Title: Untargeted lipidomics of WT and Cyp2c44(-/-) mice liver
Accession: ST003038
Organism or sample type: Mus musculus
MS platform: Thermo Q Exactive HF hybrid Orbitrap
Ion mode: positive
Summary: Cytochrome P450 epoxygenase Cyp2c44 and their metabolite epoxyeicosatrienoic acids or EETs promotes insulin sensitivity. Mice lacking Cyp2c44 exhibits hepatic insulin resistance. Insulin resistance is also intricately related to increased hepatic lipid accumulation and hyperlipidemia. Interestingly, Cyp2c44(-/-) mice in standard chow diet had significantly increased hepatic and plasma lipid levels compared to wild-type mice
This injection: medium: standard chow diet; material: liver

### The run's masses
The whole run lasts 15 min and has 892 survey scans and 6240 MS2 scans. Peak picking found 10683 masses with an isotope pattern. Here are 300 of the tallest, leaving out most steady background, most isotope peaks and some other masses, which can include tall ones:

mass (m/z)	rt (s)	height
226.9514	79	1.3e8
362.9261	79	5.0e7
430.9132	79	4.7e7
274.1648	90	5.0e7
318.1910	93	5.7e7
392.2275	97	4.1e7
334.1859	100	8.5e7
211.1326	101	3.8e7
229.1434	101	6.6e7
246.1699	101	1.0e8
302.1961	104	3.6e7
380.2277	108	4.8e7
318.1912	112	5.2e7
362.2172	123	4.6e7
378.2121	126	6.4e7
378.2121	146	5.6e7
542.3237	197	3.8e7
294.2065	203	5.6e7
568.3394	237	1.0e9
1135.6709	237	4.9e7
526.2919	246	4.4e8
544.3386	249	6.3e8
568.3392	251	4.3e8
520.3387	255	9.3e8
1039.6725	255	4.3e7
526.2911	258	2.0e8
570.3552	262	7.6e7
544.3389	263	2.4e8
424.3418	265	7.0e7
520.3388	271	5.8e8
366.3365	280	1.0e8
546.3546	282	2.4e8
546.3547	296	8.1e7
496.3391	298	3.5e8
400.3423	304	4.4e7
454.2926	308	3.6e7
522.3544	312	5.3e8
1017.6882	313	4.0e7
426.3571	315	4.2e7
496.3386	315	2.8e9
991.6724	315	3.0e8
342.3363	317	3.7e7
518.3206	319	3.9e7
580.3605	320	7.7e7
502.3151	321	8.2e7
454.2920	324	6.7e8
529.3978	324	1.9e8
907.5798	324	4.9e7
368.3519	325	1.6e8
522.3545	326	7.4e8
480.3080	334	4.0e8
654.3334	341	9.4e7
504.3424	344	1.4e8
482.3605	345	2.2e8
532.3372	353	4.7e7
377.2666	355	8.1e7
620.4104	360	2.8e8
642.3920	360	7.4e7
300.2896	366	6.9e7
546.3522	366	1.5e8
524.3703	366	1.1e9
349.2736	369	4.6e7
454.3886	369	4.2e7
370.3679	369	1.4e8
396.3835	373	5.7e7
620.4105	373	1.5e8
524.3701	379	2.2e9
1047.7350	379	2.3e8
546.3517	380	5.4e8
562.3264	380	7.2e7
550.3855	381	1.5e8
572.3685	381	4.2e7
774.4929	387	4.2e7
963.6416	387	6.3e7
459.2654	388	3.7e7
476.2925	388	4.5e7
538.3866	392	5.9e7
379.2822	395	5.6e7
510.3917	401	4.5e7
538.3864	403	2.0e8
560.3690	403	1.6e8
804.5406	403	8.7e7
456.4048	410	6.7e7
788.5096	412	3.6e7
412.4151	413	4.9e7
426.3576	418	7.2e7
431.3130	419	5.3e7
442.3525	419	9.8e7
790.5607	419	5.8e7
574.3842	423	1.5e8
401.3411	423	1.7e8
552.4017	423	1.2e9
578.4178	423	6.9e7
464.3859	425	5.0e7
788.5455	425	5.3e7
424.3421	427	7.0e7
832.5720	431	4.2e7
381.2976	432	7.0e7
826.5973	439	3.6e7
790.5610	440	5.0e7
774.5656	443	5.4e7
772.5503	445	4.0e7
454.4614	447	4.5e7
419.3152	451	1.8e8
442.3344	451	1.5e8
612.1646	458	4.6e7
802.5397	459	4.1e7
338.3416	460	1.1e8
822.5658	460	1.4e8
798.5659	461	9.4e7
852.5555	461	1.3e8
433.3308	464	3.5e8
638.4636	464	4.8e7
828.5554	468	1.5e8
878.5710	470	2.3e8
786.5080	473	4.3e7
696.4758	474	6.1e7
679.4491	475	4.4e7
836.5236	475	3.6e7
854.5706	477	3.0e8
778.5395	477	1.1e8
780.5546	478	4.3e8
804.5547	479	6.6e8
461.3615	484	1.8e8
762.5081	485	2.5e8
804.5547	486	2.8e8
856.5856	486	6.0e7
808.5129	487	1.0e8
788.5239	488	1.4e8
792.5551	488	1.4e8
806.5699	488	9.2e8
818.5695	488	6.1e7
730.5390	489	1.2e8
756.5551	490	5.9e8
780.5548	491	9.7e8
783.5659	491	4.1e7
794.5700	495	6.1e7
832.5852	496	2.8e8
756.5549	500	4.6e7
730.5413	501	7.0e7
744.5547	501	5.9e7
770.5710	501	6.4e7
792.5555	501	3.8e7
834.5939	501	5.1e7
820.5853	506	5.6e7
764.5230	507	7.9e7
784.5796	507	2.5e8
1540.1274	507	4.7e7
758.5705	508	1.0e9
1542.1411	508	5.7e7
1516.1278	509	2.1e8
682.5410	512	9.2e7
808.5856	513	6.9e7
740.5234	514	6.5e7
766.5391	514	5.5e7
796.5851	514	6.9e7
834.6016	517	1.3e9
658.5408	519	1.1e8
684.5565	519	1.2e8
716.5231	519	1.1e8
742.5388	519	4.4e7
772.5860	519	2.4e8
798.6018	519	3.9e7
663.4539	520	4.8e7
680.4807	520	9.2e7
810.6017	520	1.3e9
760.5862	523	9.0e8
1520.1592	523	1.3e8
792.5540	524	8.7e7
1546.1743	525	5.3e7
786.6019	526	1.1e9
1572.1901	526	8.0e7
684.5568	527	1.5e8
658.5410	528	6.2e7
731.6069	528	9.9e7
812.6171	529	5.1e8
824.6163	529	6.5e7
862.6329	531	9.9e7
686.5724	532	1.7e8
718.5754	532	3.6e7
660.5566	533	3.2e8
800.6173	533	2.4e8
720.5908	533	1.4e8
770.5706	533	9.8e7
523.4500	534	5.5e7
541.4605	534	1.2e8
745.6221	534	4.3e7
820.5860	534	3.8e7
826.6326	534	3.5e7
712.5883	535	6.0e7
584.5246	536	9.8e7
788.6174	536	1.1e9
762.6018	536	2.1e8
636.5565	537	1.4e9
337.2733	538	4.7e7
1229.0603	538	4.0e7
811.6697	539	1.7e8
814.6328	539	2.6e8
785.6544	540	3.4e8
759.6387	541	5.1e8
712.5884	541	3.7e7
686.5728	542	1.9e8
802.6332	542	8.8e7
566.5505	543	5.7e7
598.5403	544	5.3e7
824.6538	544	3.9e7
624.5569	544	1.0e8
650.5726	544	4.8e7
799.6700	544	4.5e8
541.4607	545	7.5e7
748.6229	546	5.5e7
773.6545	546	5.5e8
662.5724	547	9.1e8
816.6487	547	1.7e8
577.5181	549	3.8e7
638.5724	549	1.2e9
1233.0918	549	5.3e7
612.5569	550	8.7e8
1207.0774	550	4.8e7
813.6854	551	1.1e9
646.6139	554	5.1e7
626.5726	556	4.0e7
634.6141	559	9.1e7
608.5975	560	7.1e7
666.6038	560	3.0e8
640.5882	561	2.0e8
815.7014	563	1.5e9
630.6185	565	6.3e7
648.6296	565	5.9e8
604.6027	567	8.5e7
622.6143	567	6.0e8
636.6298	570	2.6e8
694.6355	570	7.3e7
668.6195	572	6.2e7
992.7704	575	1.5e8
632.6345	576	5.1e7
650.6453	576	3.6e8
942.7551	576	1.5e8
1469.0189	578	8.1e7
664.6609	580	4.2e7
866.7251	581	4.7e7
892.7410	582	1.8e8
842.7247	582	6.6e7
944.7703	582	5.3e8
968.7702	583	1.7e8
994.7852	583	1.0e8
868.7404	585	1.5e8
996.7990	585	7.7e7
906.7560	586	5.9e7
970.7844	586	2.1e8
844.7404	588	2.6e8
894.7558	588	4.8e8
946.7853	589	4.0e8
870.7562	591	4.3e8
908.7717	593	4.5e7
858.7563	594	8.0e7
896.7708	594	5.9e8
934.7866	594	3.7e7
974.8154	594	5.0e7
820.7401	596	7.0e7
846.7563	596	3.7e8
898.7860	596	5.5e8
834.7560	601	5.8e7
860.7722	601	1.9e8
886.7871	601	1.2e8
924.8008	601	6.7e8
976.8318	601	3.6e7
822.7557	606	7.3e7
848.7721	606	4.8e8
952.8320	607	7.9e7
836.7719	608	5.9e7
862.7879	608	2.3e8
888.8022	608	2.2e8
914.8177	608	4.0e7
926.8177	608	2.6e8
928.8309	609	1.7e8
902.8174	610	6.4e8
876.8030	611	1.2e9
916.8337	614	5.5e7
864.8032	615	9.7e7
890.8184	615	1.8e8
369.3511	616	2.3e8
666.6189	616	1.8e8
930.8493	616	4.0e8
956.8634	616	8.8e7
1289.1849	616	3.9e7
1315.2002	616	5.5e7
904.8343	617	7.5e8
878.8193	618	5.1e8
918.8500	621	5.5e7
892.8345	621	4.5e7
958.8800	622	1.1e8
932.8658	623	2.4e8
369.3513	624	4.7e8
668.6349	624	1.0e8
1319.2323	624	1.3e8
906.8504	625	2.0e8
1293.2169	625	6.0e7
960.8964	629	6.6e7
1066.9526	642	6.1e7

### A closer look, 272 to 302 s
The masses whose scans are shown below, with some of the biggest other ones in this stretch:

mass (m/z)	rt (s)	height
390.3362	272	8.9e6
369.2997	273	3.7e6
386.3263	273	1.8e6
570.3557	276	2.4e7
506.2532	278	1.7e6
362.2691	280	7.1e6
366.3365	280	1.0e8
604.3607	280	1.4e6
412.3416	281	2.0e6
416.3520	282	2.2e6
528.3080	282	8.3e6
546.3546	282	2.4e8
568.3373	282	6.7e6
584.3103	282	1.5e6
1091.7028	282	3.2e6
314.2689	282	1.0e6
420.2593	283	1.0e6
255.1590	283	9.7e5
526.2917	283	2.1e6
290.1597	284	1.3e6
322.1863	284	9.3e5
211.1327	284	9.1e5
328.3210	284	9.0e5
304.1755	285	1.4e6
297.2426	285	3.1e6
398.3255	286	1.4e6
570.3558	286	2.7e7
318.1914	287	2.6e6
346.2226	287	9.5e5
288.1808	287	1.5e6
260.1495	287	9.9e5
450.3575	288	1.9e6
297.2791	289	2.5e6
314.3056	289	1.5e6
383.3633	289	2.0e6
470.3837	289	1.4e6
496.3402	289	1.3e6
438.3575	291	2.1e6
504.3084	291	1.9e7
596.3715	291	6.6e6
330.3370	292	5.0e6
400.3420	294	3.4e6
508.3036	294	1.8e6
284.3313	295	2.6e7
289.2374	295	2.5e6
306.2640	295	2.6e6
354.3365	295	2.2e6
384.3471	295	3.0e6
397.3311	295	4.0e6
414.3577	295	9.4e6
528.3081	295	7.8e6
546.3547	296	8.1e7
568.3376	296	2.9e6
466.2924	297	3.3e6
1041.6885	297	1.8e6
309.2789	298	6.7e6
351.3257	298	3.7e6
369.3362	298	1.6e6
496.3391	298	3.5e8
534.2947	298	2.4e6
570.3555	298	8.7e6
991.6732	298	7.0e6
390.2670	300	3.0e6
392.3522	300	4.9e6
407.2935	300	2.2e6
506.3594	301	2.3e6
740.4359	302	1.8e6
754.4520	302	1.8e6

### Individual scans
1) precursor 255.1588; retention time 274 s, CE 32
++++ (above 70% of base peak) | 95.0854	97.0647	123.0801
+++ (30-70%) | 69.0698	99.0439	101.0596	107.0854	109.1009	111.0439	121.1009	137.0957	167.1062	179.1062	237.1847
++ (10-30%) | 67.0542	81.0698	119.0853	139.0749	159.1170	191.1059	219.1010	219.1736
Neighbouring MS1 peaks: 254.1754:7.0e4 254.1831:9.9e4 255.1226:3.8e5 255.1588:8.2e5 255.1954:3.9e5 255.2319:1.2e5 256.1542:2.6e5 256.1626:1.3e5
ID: Likely formula C14H22O4 ([M+H]+, ion C14H23O4+). The spectrum may be mixed.
Peak assignments: 67.0542 C5H7+; 69.0698 C5H9+; 81.0698 C6H9+; 95.0854 C7H11+; 97.0647 C6H9O+; 99.0439 C5H7O2+; 101.0596 C5H9O2+; 107.0854 C8H11+; 109.1009 C8H13+; 111.0439 C6H7O2+; 119.0853 C9H11+; 137.0957 C9H13O+; 139.0749 C8H11O2+; 159.1170 C12H15+; 167.1062 C10H15O2+ loss of C4H8O2; 179.1062 C11H15O2+ loss of C3H8O2; 191.1059 C12H15O2+

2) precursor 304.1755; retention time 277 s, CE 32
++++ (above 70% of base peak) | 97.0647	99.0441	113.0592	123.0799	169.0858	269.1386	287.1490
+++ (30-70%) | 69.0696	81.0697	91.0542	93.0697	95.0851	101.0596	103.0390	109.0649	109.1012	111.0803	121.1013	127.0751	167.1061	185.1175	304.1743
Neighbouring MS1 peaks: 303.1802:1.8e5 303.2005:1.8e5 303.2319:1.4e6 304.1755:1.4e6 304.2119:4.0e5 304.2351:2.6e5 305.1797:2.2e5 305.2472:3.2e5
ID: Likely formula C14H22O6 ([M+NH4]+, ion C14H26NO6+).
Peak assignments: 69.0696 C5H9+; 81.0697 C6H9+; 91.0542 C7H7+; 93.0697 C7H9+; 95.0851 C7H11+; 97.0647 C6H9O+; 99.0441 C5H7O2+; 101.0596 C5H9O2+; 103.0390 C4H7O3+; 109.0649 C7H9O+; 109.1012 C8H13+; 111.0803 C7H11O+; 113.0592 C6H9O2+; 127.0751 C7H11O2+; 167.1061 C10H15O2+; 169.0858 C9H13O3+; 185.1175 C10H17O3+; 269.1386 C14H21O5+ loss of H2O + NH3; 287.1490 C14H23O6+ loss of NH3; 304.1743 precursor

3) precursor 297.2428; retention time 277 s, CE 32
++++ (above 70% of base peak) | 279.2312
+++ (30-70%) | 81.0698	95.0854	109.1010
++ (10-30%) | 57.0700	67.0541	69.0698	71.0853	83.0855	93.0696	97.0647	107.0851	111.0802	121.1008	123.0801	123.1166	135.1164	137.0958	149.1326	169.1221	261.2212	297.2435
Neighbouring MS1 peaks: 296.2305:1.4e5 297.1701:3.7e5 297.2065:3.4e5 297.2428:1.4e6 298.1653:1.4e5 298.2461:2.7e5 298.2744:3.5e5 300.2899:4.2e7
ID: Composition C18H33O3+; not identified further.
Peak assignments: 57.0700 C4H9+; 67.0541 C5H7+; 69.0698 C5H9+; 71.0853 C5H11+; 81.0698 C6H9+; 83.0855 C6H11+; 93.0696 C7H9+; 95.0854 C7H11+; 97.0647 C6H9O+; 107.0851 C8H11+; 109.1010 C8H13+; 111.0802 C7H11O+; 135.1164 C10H15+; 137.0958 C9H13O+; 149.1326 C11H17+; 169.1221 C10H17O2+; 261.2212 C18H29O+ loss of 2 H2O; 279.2312 C18H31O2+ loss of H2O; 297.2435 precursor

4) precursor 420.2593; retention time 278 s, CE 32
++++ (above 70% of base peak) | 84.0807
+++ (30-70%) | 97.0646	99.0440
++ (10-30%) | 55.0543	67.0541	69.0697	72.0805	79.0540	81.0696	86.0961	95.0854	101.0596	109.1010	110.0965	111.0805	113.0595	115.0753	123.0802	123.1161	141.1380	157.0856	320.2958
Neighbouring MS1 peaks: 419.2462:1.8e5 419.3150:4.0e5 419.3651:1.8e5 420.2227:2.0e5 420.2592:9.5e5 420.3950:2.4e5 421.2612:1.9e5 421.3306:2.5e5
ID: Best ion formula, uncertain: C20H38NO8+.
Peak assignments: 55.0543 C4H7+; 67.0541 C5H7+; 69.0697 C5H9+; 79.0540 C6H7+; 81.0696 C6H9+; 95.0854 C7H11+; 97.0646 C6H9O+; 99.0440 C5H7O2+; 101.0596 C5H9O2+; 109.1010 C8H13+; 111.0805 C7H11O+; 113.0595 C6H9O2+; 115.0753 C6H11O2+; 157.0856 C8H13O3+

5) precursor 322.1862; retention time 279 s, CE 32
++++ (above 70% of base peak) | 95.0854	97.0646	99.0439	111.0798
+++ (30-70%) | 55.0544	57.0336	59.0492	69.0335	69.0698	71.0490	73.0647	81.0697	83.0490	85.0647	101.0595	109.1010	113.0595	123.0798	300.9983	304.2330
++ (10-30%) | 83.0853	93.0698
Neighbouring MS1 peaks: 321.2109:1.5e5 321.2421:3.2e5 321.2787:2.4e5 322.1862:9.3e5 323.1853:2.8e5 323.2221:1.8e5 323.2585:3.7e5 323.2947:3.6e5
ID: Likely formula C14H24O7 ([M+NH4]+, ion C14H28NO7+).
Peak assignments: 55.0544 C4H7+; 57.0336 C3H5O+; 59.0492 C3H7O+; 69.0335 C4H5O+; 69.0698 C5H9+; 71.0490 C4H7O+; 73.0647 C4H9O+; 81.0697 C6H9+; 83.0490 C5H7O+; 83.0853 C6H11+; 85.0647 C5H9O+; 93.0698 C7H9+; 95.0854 C7H11+; 97.0646 C6H9O+; 99.0439 C5H7O2+; 101.0595 C5H9O2+; 109.1010 C8H13+; 111.0798 C7H11O+; 113.0595 C6H9O2+

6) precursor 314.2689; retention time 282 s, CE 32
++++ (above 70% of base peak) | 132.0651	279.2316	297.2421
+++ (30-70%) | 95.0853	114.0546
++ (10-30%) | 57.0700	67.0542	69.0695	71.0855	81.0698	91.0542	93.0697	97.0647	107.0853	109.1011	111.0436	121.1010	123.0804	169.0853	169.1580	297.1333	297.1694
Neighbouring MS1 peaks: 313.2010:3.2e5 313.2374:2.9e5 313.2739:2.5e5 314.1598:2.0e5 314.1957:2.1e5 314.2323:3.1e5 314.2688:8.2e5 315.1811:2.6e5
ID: Composition C18H36NO3+; not identified further.
Peak assignments: 57.0700 C4H9+; 67.0542 C5H7+; 69.0695 C5H9+; 71.0855 C5H11+; 81.0698 C6H9+; 91.0542 C7H7+; 93.0697 C7H9+; 95.0853 C7H11+; 97.0647 C6H9O+; 107.0853 C8H11+; 109.1011 C8H13+; 111.0436 C6H7O2+; 169.0853 C9H13O3+; 169.1580 C11H21O+; 279.2316 C18H31O2+ loss of H2O + NH3; 297.2421 C18H33O3+ loss of NH3

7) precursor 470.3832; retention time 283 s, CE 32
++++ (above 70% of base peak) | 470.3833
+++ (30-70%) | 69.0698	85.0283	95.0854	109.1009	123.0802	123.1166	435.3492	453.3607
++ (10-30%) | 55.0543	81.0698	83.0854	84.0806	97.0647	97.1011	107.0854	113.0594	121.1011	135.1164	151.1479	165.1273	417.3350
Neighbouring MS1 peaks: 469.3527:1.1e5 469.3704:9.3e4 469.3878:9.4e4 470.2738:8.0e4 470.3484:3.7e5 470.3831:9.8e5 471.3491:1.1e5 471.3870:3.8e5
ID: Lipid: CAR 20:1;O (C27H51NO5, [M+H]+).
Peak assignments: 55.0543 C4H7+; 69.0698 C5H9+; 81.0698 C6H9+; 83.0854 C6H11+; 84.0806 C5H10N+; 85.0283 C4H5O2+; 95.0854 C7H11+; 97.0647 C6H9O+; 97.1011 C7H13+; 107.0854 C8H11+; 109.1009 C8H13+; 113.0594 C6H9O2+; 135.1164 C10H15+; 151.1479 C11H19+; 165.1273 C11H17O+; 417.3350 C27H45O3+ loss of 2 H2O + NH3; 470.3833 precursor

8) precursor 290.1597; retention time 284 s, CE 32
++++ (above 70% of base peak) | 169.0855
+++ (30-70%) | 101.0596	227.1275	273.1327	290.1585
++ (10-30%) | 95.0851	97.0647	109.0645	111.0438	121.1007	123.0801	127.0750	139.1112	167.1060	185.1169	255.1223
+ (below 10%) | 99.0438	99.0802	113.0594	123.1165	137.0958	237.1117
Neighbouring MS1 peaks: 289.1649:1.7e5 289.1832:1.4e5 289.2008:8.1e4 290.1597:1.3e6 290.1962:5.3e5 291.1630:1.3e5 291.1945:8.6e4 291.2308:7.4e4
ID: Composition C13H24NO6+; not identified further.
Peak assignments: 95.0851 C7H11+; 97.0647 C6H9O+; 99.0438 C5H7O2+; 99.0802 C6H11O+; 101.0596 C5H9O2+; 109.0645 C7H9O+; 111.0438 C6H7O2+; 113.0594 C6H9O2+; 127.0750 C7H11O2+; 137.0958 C9H13O+; 139.1112 C9H15O+; 167.1060 C10H15O2+; 169.0855 C9H13O3+; 185.1169 C10H17O3+; 227.1275 C12H19O4+ loss of CH5NO2; 237.1117 C13H17O4+ loss of 2 H2O + NH3; 255.1223 C13H19O5+ loss of H2O + NH3; 273.1327 C13H21O6+ loss of NH3; 290.1585 precursor

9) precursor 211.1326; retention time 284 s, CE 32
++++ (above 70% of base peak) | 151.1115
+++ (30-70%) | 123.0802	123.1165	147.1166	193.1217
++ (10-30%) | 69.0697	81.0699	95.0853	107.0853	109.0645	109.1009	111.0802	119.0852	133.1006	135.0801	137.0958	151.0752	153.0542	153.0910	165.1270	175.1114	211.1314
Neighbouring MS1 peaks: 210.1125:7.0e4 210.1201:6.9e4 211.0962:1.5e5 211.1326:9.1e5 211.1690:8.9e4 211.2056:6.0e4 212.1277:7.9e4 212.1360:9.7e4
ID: Composition C12H19O3+; not identified further.
Peak assignments: 69.0697 C5H9+; 81.0699 C6H9+; 95.0853 C7H11+; 107.0853 C8H11+; 109.0645 C7H9O+; 109.1009 C8H13+; 111.0802 C7H11O+; 119.0852 C9H11+ loss of C3H8O3; 133.1006 C10H13+ loss of C2H6O3; 135.0801 C9H11O+ loss of C3H8O2; 137.0958 C9H13O+ loss of C3H6O2; 147.1166 C11H15+ loss of CH2O2 + H2O; 151.0752 C9H11O2+ loss of C3H8O; 151.1115 C10H15O+ loss of C2H4O2; 153.0542 C8H9O3+ loss of C4H10; 153.0910 C9H13O2+ loss of C3H6O; 165.1270 C11H17O+ loss of CH2O2; 175.1114 C12H15O+ loss of 2 H2O; 193.1217 C12H17O2+ loss of H2O; 211.1314 precursor

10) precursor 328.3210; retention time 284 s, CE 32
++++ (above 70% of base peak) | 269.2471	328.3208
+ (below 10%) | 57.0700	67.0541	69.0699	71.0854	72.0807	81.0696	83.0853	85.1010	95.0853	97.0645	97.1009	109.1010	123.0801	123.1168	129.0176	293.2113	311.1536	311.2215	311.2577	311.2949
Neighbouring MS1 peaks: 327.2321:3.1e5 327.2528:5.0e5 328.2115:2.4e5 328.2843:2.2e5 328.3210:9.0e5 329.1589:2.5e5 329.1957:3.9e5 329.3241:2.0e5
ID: Best ion formula, uncertain: C20H42NO2+.
Peak assignments: 57.0700 C4H9+; 69.0699 C5H9+; 71.0854 C5H11+; 72.0807 C4H10N+; 81.0696 C6H9+; 83.0853 C6H11+; 85.1010 C6H13+; 95.0853 C7H11+; 97.0645 C6H9O+; 109.1010 C8H13+; 269.2471 C17H33O2+ loss of C3H9N; 311.2949 C20H39O2+ loss of NH3; 328.3208 precursor

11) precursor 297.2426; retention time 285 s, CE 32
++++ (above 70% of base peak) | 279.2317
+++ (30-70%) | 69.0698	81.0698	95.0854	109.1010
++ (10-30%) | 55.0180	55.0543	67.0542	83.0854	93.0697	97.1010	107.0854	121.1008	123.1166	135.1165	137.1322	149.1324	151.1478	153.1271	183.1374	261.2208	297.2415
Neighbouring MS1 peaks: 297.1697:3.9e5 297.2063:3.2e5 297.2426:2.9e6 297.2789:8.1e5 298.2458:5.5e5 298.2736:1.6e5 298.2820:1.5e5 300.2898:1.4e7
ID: Composition C18H33O3+; not identified further.
Peak assignments: 55.0180 C3H3O+; 55.0543 C4H7+; 67.0542 C5H7+; 69.0698 C5H9+; 81.0698 C6H9+; 83.0854 C6H11+; 93.0697 C7H9+; 95.0854 C7H11+; 97.1010 C7H13+; 107.0854 C8H11+; 109.1010 C8H13+; 135.1165 C10H15+; 137.1322 C10H17+; 149.1324 C11H17+; 151.1478 C11H19+; 153.1271 C10H17O+; 183.1374 C11H19O2+; 261.2208 C18H29O+ loss of 2 H2O; 279.2317 C18H31O2+ loss of H2O; 297.2415 precursor

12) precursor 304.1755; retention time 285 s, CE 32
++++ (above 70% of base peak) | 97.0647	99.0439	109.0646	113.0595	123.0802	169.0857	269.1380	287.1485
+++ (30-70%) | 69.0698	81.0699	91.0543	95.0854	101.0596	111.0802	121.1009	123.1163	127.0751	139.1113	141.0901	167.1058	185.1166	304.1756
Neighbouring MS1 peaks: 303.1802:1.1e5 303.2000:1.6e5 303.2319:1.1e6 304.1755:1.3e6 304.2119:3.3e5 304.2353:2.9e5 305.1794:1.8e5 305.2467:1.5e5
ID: Likely formula C14H22O6 ([M+NH4]+, ion C14H26NO6+).
Peak assignments: 69.0698 C5H9+; 81.0699 C6H9+; 91.0543 C7H7+; 95.0854 C7H11+; 97.0647 C6H9O+; 99.0439 C5H7O2+; 101.0596 C5H9O2+; 109.0646 C7H9O+; 111.0802 C7H11O+; 113.0595 C6H9O2+; 127.0751 C7H11O2+; 139.1113 C9H15O+; 141.0901 C8H13O2+; 167.1058 C10H15O2+; 169.0857 C9H13O3+; 185.1166 C10H17O3+; 269.1380 C14H21O5+ loss of H2O + NH3; 287.1485 C14H23O6+ loss of NH3; 304.1756 precursor

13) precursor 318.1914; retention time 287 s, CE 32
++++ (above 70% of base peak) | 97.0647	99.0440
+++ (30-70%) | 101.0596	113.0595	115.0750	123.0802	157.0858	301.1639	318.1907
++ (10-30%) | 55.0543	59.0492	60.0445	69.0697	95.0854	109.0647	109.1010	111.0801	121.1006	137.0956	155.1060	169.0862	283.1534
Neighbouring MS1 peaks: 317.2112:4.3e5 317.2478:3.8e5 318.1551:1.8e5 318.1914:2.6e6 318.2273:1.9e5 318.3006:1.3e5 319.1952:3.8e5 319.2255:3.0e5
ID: Composition C15H28NO6+; not identified further.
Peak assignments: 55.0543 C4H7+; 59.0492 C3H7O+; 69.0697 C5H9+; 95.0854 C7H11+; 97.0647 C6H9O+; 99.0440 C5H7O2+; 101.0596 C5H9O2+; 109.0647 C7H9O+; 109.1010 C8H13+; 111.0801 C7H11O+; 113.0595 C6H9O2+; 115.0750 C6H11O2+; 137.0956 C9H13O+; 155.1060 C9H15O2+; 157.0858 C8H13O3+; 169.0862 C9H13O3+; 283.1534 C15H23O5+ loss of H2O + NH3; 301.1639 C15H25O6+ loss of NH3; 318.1907 precursor

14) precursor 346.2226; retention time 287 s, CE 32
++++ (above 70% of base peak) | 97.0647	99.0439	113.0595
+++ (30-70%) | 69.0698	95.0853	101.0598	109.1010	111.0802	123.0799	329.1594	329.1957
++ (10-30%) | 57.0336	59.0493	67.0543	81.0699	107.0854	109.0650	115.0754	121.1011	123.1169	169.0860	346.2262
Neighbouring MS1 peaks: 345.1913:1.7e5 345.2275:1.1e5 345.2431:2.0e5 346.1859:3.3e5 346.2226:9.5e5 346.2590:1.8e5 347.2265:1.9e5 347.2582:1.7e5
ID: Composition C17H32NO6+; not identified further.
Peak assignments: 57.0336 C3H5O+; 59.0493 C3H7O+; 67.0543 C5H7+; 69.0698 C5H9+; 81.0699 C6H9+; 95.0853 C7H11+; 97.0647 C6H9O+; 99.0439 C5H7O2+; 101.0598 C5H9O2+; 107.0854 C8H11+; 109.0650 C7H9O+; 109.1010 C8H13+; 111.0802 C7H11O+; 113.0595 C6H9O2+; 115.0754 C6H11O2+; 169.0860 C9H13O3+; 329.1957 C17H29O6+ loss of NH3

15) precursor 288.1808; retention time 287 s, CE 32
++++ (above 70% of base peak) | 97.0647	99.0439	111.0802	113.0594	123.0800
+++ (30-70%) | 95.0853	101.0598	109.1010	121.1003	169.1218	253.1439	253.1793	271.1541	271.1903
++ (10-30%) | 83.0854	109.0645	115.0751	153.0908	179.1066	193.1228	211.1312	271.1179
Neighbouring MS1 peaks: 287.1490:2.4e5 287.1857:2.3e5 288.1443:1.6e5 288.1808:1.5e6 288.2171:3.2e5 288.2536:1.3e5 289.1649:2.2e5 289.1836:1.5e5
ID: Best ion formula, uncertain: C14H26NO5+.
Peak assignments: 83.0854 C6H11+; 95.0853 C7H11+; 97.0647 C6H9O+; 99.0439 C5H7O2+; 101.0598 C5H9O2+; 109.0645 C7H9O+; 109.1010 C8H13+; 111.0802 C7H11O+; 113.0594 C6H9O2+; 115.0751 C6H11O2+; 153.0908 C9H13O2+; 169.1218 C10H17O2+; 179.1066 C11H15O2+; 193.1228 C12H17O2+; 211.1312 C12H19O3+ loss of C2H7NO2; 253.1439 C14H21O4+ loss of H2O + NH3; 271.1541 C14H23O5+ loss of NH3

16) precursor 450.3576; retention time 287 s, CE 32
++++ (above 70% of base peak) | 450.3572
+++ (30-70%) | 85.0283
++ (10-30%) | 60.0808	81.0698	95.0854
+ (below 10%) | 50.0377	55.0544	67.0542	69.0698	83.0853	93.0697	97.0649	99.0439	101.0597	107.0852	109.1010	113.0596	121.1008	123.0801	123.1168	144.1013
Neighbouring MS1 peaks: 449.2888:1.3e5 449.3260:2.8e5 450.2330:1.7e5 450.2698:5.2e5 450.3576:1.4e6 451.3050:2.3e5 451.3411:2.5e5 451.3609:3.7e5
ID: acylcarnitine; CAR 20:3; C27H47NO4; [M+H]+.
Peak assignments: 55.0544 C4H7+; 60.0808 C3H10N+; 67.0542 C5H7+; 69.0698 C5H9+; 81.0698 C6H9+; 83.0853 C6H11+; 85.0283 C4H5O2+; 93.0697 C7H9+; 95.0854 C7H11+; 97.0649 C6H9O+; 99.0439 C5H7O2+; 109.1010 C8H13+; 113.0596 C6H9O2+; 144.1013 C7H14NO2+; 450.3572 precursor

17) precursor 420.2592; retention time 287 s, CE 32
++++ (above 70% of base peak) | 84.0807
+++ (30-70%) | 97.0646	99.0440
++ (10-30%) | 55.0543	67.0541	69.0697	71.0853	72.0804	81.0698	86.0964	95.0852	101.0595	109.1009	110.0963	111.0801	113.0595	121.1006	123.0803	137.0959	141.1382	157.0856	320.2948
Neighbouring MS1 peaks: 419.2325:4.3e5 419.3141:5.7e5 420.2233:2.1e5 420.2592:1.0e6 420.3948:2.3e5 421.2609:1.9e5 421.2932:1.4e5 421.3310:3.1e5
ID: Best ion formula, uncertain: C20H38NO8+.
Peak assignments: 55.0543 C4H7+; 67.0541 C5H7+; 69.0697 C5H9+; 71.0853 C5H11+; 81.0698 C6H9+; 95.0852 C7H11+; 97.0646 C6H9O+; 99.0440 C5H7O2+; 101.0595 C5H9O2+; 109.1009 C8H13+; 111.0801 C7H11O+; 113.0595 C6H9O2+; 137.0959 C9H13O+; 157.0856 C8H13O3+

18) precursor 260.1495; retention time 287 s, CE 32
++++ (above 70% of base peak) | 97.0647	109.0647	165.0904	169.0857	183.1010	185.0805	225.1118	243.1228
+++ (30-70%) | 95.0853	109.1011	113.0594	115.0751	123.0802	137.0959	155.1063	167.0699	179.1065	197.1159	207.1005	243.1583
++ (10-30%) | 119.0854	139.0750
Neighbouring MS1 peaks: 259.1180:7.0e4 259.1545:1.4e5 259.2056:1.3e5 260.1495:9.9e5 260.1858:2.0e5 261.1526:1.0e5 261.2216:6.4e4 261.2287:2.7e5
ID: Composition C12H22NO5+; not identified further.
Peak assignments: 95.0853 C7H11+; 97.0647 C6H9O+; 109.0647 C7H9O+; 109.1011 C8H13+; 113.0594 C6H9O2+; 115.0751 C6H11O2+; 119.0854 C9H11+; 137.0959 C9H13O+; 139.0750 C8H11O2+; 155.1063 C9H15O2+; 165.0904 C10H13O2+; 167.0699 C9H11O3+; 169.0857 C9H13O3+ loss of C3H9NO2; 179.1065 C11H15O2+; 183.1010 C10H15O3+ loss of C2H7NO2; 185.0805 C9H13O4+ loss of C3H9NO; 197.1159 C11H17O3+ loss of CH5NO2; 207.1005 C12H15O3+ loss of 2 H2O + NH3; 225.1118 C12H17O4+ loss of H2O + NH3; 243.1228 C12H19O5+ loss of NH3

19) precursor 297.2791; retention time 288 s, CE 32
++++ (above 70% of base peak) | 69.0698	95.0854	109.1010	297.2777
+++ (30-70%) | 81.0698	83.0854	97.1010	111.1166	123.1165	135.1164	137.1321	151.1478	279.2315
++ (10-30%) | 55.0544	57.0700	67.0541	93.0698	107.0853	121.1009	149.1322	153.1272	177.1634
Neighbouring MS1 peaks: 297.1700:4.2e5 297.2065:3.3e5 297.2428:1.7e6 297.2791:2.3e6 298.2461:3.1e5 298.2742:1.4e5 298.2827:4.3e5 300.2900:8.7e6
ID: Composition C19H37O2+; not identified further.
Peak assignments: 55.0544 C4H7+; 57.0700 C4H9+; 67.0541 C5H7+; 69.0698 C5H9+; 81.0698 C6H9+; 83.0854 C6H11+; 93.0698 C7H9+; 95.0854 C7H11+; 97.1010 C7H13+; 107.0853 C8H11+; 109.1010 C8H13+; 111.1166 C8H15+; 135.1164 C10H15+; 137.1321 C10H17+; 149.1322 C11H17+; 151.1478 C11H19+; 153.1272 C10H17O+; 297.2777 precursor

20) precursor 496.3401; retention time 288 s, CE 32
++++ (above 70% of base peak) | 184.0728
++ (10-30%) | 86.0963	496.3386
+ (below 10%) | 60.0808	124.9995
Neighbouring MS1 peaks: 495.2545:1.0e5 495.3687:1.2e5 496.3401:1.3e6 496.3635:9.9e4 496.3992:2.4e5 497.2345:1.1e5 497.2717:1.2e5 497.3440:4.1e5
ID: [M+H]+ of LPC 16:0, C24H50NO7P (rule-based lipid annotation).
Peak assignments: 86.0963 C5H12N+; 124.9995 C2H6O4P+; 184.0728 C5H15NO4P+; 496.3386 precursor

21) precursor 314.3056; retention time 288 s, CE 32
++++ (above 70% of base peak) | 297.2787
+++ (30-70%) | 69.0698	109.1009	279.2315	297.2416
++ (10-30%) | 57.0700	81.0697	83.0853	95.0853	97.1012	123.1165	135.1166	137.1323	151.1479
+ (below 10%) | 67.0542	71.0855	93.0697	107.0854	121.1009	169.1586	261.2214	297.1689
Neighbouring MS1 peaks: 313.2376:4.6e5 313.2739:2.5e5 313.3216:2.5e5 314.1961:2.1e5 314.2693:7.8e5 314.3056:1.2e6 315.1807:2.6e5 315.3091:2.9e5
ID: Composition C19H40NO2+; not identified further.
Peak assignments: 57.0700 C4H9+; 67.0542 C5H7+; 69.0698 C5H9+; 71.0855 C5H11+; 81.0697 C6H9+; 83.0853 C6H11+; 93.0697 C7H9+; 95.0853 C7H11+; 97.1012 C7H13+; 107.0854 C8H11+; 109.1009 C8H13+; 135.1166 C10H15+; 137.1323 C10H17+; 151.1479 C11H19+; 169.1586 C11H21O+; 297.2787 C19H37O2+ loss of NH3

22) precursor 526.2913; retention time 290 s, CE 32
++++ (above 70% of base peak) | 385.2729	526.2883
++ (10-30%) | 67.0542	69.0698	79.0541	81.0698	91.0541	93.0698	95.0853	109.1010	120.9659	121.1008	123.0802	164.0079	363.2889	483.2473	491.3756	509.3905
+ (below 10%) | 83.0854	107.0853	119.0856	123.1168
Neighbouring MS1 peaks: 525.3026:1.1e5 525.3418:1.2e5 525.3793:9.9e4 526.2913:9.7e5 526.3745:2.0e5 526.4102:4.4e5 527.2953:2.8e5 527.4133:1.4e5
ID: Best ion formula, uncertain: C27H45NO7P+. Likely class: Glycerophospholipids.
Peak assignments: 67.0542 C5H7+; 69.0698 C5H9+; 79.0541 C6H7+; 81.0698 C6H9+; 83.0854 C6H11+; 91.0541 C7H7+; 93.0698 C7H9+; 95.0853 C7H11+; 107.0853 C8H11+; 109.1010 C8H13+; 119.0856 C9H11+; 363.2889 C23H39O3+; 385.2729 C25H37O3+; 483.2473 C25H40O7P+ loss of C2H5N; 526.2883 precursor

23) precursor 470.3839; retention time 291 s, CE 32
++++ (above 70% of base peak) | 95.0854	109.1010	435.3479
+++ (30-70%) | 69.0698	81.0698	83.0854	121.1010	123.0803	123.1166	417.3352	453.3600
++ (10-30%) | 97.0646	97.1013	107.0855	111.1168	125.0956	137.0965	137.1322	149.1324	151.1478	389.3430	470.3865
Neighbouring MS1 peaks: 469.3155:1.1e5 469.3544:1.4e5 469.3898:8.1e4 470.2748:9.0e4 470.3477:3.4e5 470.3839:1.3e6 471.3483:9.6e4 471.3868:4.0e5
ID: Best ion formula, uncertain: C27H52NO5+.
Peak assignments: 69.0698 C5H9+; 81.0698 C6H9+; 83.0854 C6H11+; 95.0854 C7H11+; 97.0646 C6H9O+; 97.1013 C7H13+; 107.0855 C8H11+; 109.1010 C8H13+; 111.1168 C8H15+; 125.0956 C8H13O+; 137.0965 C9H13O+; 137.1322 C10H17+; 149.1324 C11H17+; 151.1478 C11H19+; 389.3430 C26H45O2+; 417.3352 C27H45O3+ loss of 2 H2O + NH3; 435.3479 C27H47O4+ loss of H2O + NH3; 470.3865 precursor

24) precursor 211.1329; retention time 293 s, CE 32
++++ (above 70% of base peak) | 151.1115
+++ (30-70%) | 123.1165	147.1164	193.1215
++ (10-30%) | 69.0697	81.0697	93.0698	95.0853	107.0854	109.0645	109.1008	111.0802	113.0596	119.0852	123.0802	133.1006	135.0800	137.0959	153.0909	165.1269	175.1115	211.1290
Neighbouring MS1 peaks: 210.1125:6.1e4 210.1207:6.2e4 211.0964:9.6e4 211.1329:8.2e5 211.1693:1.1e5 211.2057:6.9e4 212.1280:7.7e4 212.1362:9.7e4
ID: Composition C12H19O3+; not identified further.
Peak assignments: 69.0697 C5H9+; 81.0697 C6H9+; 93.0698 C7H9+; 95.0853 C7H11+; 107.0854 C8H11+; 109.0645 C7H9O+; 109.1008 C8H13+; 111.0802 C7H11O+; 113.0596 C6H9O2+ loss of C6H10O; 119.0852 C9H11+ loss of C3H8O3; 133.1006 C10H13+ loss of C2H6O3; 135.0800 C9H11O+ loss of C3H8O2; 137.0959 C9H13O+ loss of C3H6O2; 147.1164 C11H15+ loss of CH2O2 + H2O; 151.1115 C10H15O+ loss of C2H4O2; 153.0909 C9H13O2+ loss of C3H6O; 165.1269 C11H17O+ loss of CH2O2; 175.1115 C12H15O+ loss of 2 H2O; 193.1215 C12H17O2+ loss of H2O

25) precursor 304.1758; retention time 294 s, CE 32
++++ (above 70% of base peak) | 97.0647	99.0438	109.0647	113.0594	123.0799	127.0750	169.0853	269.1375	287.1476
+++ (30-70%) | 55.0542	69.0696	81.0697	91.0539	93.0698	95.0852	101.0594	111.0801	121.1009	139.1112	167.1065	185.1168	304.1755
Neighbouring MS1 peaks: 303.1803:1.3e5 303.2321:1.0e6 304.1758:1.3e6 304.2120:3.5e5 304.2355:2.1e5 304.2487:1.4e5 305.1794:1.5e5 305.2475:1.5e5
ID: Composition C14H26NO6+; not identified further.
Peak assignments: 55.0542 C4H7+; 69.0696 C5H9+; 81.0697 C6H9+; 91.0539 C7H7+; 93.0698 C7H9+; 95.0852 C7H11+; 97.0647 C6H9O+; 99.0438 C5H7O2+; 101.0594 C5H9O2+; 109.0647 C7H9O+; 111.0801 C7H11O+; 113.0594 C6H9O2+; 127.0750 C7H11O2+; 139.1112 C9H15O+; 167.1065 C10H15O2+; 169.0853 C9H13O3+; 185.1168 C10H17O3+; 269.1375 C14H21O5+ loss of H2O + NH3; 287.1476 C14H23O6+ loss of NH3; 304.1755 precursor

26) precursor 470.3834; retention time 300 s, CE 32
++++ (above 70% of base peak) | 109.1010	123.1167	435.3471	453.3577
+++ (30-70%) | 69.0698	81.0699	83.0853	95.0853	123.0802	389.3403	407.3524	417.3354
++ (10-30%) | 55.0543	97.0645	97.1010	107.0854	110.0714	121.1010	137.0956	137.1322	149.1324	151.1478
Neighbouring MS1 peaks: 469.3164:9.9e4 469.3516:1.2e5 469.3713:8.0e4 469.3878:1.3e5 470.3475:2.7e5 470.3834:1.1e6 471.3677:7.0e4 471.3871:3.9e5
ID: Best ion formula, uncertain: C27H52NO5+.
Peak assignments: 55.0543 C4H7+; 69.0698 C5H9+; 81.0699 C6H9+; 83.0853 C6H11+; 95.0853 C7H11+; 97.0645 C6H9O+; 97.1010 C7H13+; 107.0854 C8H11+; 109.1010 C8H13+; 137.0956 C9H13O+; 137.1322 C10H17+; 149.1324 C11H17+; 151.1478 C11H19+; 389.3403 C26H45O2+; 407.3524 C26H47O3+ loss of CH5NO2; 417.3354 C27H45O3+ loss of 2 H2O + NH3; 435.3471 C27H47O4+ loss of H2O + NH3; 453.3577 C27H49O5+ loss of NH3

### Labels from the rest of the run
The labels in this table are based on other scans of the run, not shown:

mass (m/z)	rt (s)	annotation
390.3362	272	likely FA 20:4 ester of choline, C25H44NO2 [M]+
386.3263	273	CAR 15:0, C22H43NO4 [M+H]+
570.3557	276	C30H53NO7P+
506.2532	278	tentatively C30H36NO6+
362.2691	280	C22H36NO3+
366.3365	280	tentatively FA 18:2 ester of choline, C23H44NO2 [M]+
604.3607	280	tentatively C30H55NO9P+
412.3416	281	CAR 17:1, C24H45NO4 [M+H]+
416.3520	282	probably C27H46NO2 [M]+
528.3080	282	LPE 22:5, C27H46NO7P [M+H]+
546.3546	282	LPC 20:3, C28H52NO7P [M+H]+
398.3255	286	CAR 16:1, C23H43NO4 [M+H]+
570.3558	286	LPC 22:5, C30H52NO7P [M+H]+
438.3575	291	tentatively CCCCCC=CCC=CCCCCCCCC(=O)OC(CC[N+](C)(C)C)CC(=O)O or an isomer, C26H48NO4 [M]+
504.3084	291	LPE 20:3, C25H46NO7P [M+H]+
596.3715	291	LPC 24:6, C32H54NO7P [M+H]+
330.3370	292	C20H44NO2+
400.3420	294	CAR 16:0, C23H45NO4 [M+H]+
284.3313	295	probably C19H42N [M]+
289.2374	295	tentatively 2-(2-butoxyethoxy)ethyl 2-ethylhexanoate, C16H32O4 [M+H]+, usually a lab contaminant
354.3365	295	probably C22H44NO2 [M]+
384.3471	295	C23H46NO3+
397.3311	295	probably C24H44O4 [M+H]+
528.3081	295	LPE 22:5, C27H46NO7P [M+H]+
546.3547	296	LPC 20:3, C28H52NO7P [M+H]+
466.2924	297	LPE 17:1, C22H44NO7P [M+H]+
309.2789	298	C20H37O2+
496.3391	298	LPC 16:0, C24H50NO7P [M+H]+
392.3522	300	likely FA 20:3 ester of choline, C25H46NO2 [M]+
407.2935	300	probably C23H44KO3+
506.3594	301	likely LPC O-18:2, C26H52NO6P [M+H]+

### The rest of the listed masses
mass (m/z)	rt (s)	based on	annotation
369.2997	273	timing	probably [M+H-NH3]+ of the molecule that gives 386.3263 (CAR 15:0)
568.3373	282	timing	probably [M+Na]+ of the molecule that gives 546.3546 (LPC 20:3)
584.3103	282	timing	probably [M+K]+ of the molecule that gives 546.3546 (LPC 20:3)
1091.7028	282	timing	probably [2M+H]+ of the molecule that gives 546.3546 (LPC 20:3)
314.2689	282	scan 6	C18H36NO3+
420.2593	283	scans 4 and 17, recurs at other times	tentatively C20H38NO8+ (perhaps background, or a peak's tail)
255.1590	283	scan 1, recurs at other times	probably C14H22O4 [M+H]+ (the spectrum may be mixed) (perhaps background, or a peak's tail)
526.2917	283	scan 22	tentatively C27H45NO7P+
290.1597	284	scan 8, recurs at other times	C13H24NO6+ (perhaps background, or a peak's tail)
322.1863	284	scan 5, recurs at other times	probably C14H24O7 [M+NH4]+ (perhaps background, or a peak's tail)
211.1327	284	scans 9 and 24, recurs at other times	C12H19O3+ (perhaps background, or a peak's tail)
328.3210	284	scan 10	tentatively C20H42NO2+
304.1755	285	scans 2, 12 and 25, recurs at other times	probably C14H22O6 [M+NH4]+ (perhaps background, or a peak's tail)
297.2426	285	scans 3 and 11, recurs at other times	C18H33O3+ (perhaps background, or a peak's tail)
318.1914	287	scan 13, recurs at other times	C15H28NO6+ (perhaps background, or a peak's tail)
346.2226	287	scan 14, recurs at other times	C17H32NO6+ (perhaps background, or a peak's tail)
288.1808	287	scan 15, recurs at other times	tentatively C14H26NO5+ (perhaps background, or a peak's tail)
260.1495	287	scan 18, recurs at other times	C12H22NO5+ (perhaps background, or a peak's tail)
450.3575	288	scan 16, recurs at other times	CAR 20:3, C27H47NO4 [M+H]+ (perhaps background, or a peak's tail)
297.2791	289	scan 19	C19H37O2+
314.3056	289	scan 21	C19H40NO2+
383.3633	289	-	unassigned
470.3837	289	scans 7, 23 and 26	CAR 20:1;O, C27H51NO5 [M+H]+
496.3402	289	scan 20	LPC 16:0, C24H50NO7P [M+H]+
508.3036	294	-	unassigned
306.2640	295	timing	probably [M+NH4]+ of the molecule that gives 289.2374 (tentatively 2-(2-butoxyethoxy)ethyl 2-ethylhexanoate), usually a lab contaminant
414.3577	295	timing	probably [M+NH4]+ of the molecule that gives 397.3311 (C24H44O4)
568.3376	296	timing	probably [M+Na]+ of the molecule that gives 546.3547 (LPC 20:3)
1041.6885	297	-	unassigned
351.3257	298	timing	probably [M+H-H2O]+ of the molecule that gives 407.2935 (C23H44O3)
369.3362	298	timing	probably [M+H]+ of the molecule that gives 407.2935 (C23H44O3)
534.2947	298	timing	probably [M+K]+ of the molecule that gives 496.3391 (LPC 16:0)
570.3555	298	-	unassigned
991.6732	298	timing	probably [2M+H]+ of the molecule that gives 496.3391 (LPC 16:0)
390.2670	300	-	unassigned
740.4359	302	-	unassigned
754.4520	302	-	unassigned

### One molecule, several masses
- At 273 s, 2 masses probably come from one molecule, CAR 15:0 (C22H43NO4): 386.3263 [M+H]+ and 369.2997 [M+H-NH3]+.
- At 282 s, 4 masses probably come from one molecule, LPC 20:3 (C28H52NO7P): 546.3546 [M+H]+, 568.3373 [M+Na]+, 584.3103 [M+K]+ and 1091.7028 [2M+H]+.
- At 295 s, 2 masses probably come from one molecule, tentatively 2-(2-butoxyethoxy)ethyl 2-ethylhexanoate (C16H32O4), usually a lab contaminant: 289.2374 [M+H]+ and 306.2640 [M+NH4]+.
- At 295 s, 2 masses probably come from one molecule, C24H44O4: 397.3311 [M+H]+ and 414.3577 [M+NH4]+.
- At 296 s, 2 masses probably come from one molecule, LPC 20:3 (C28H52NO7P): 546.3547 [M+H]+ and 568.3376 [M+Na]+.
- At 298 s, 3 masses probably come from one molecule, LPC 16:0 (C24H50NO7P): 496.3391 [M+H]+, 534.2947 [M+K]+ and 991.6732 [2M+H]+.
- At 300 s, 3 masses probably come from one molecule, C23H44O3: 407.2935 [M+K]+, 369.3362 [M+H]+ and 351.3257 [M+H-H2O]+.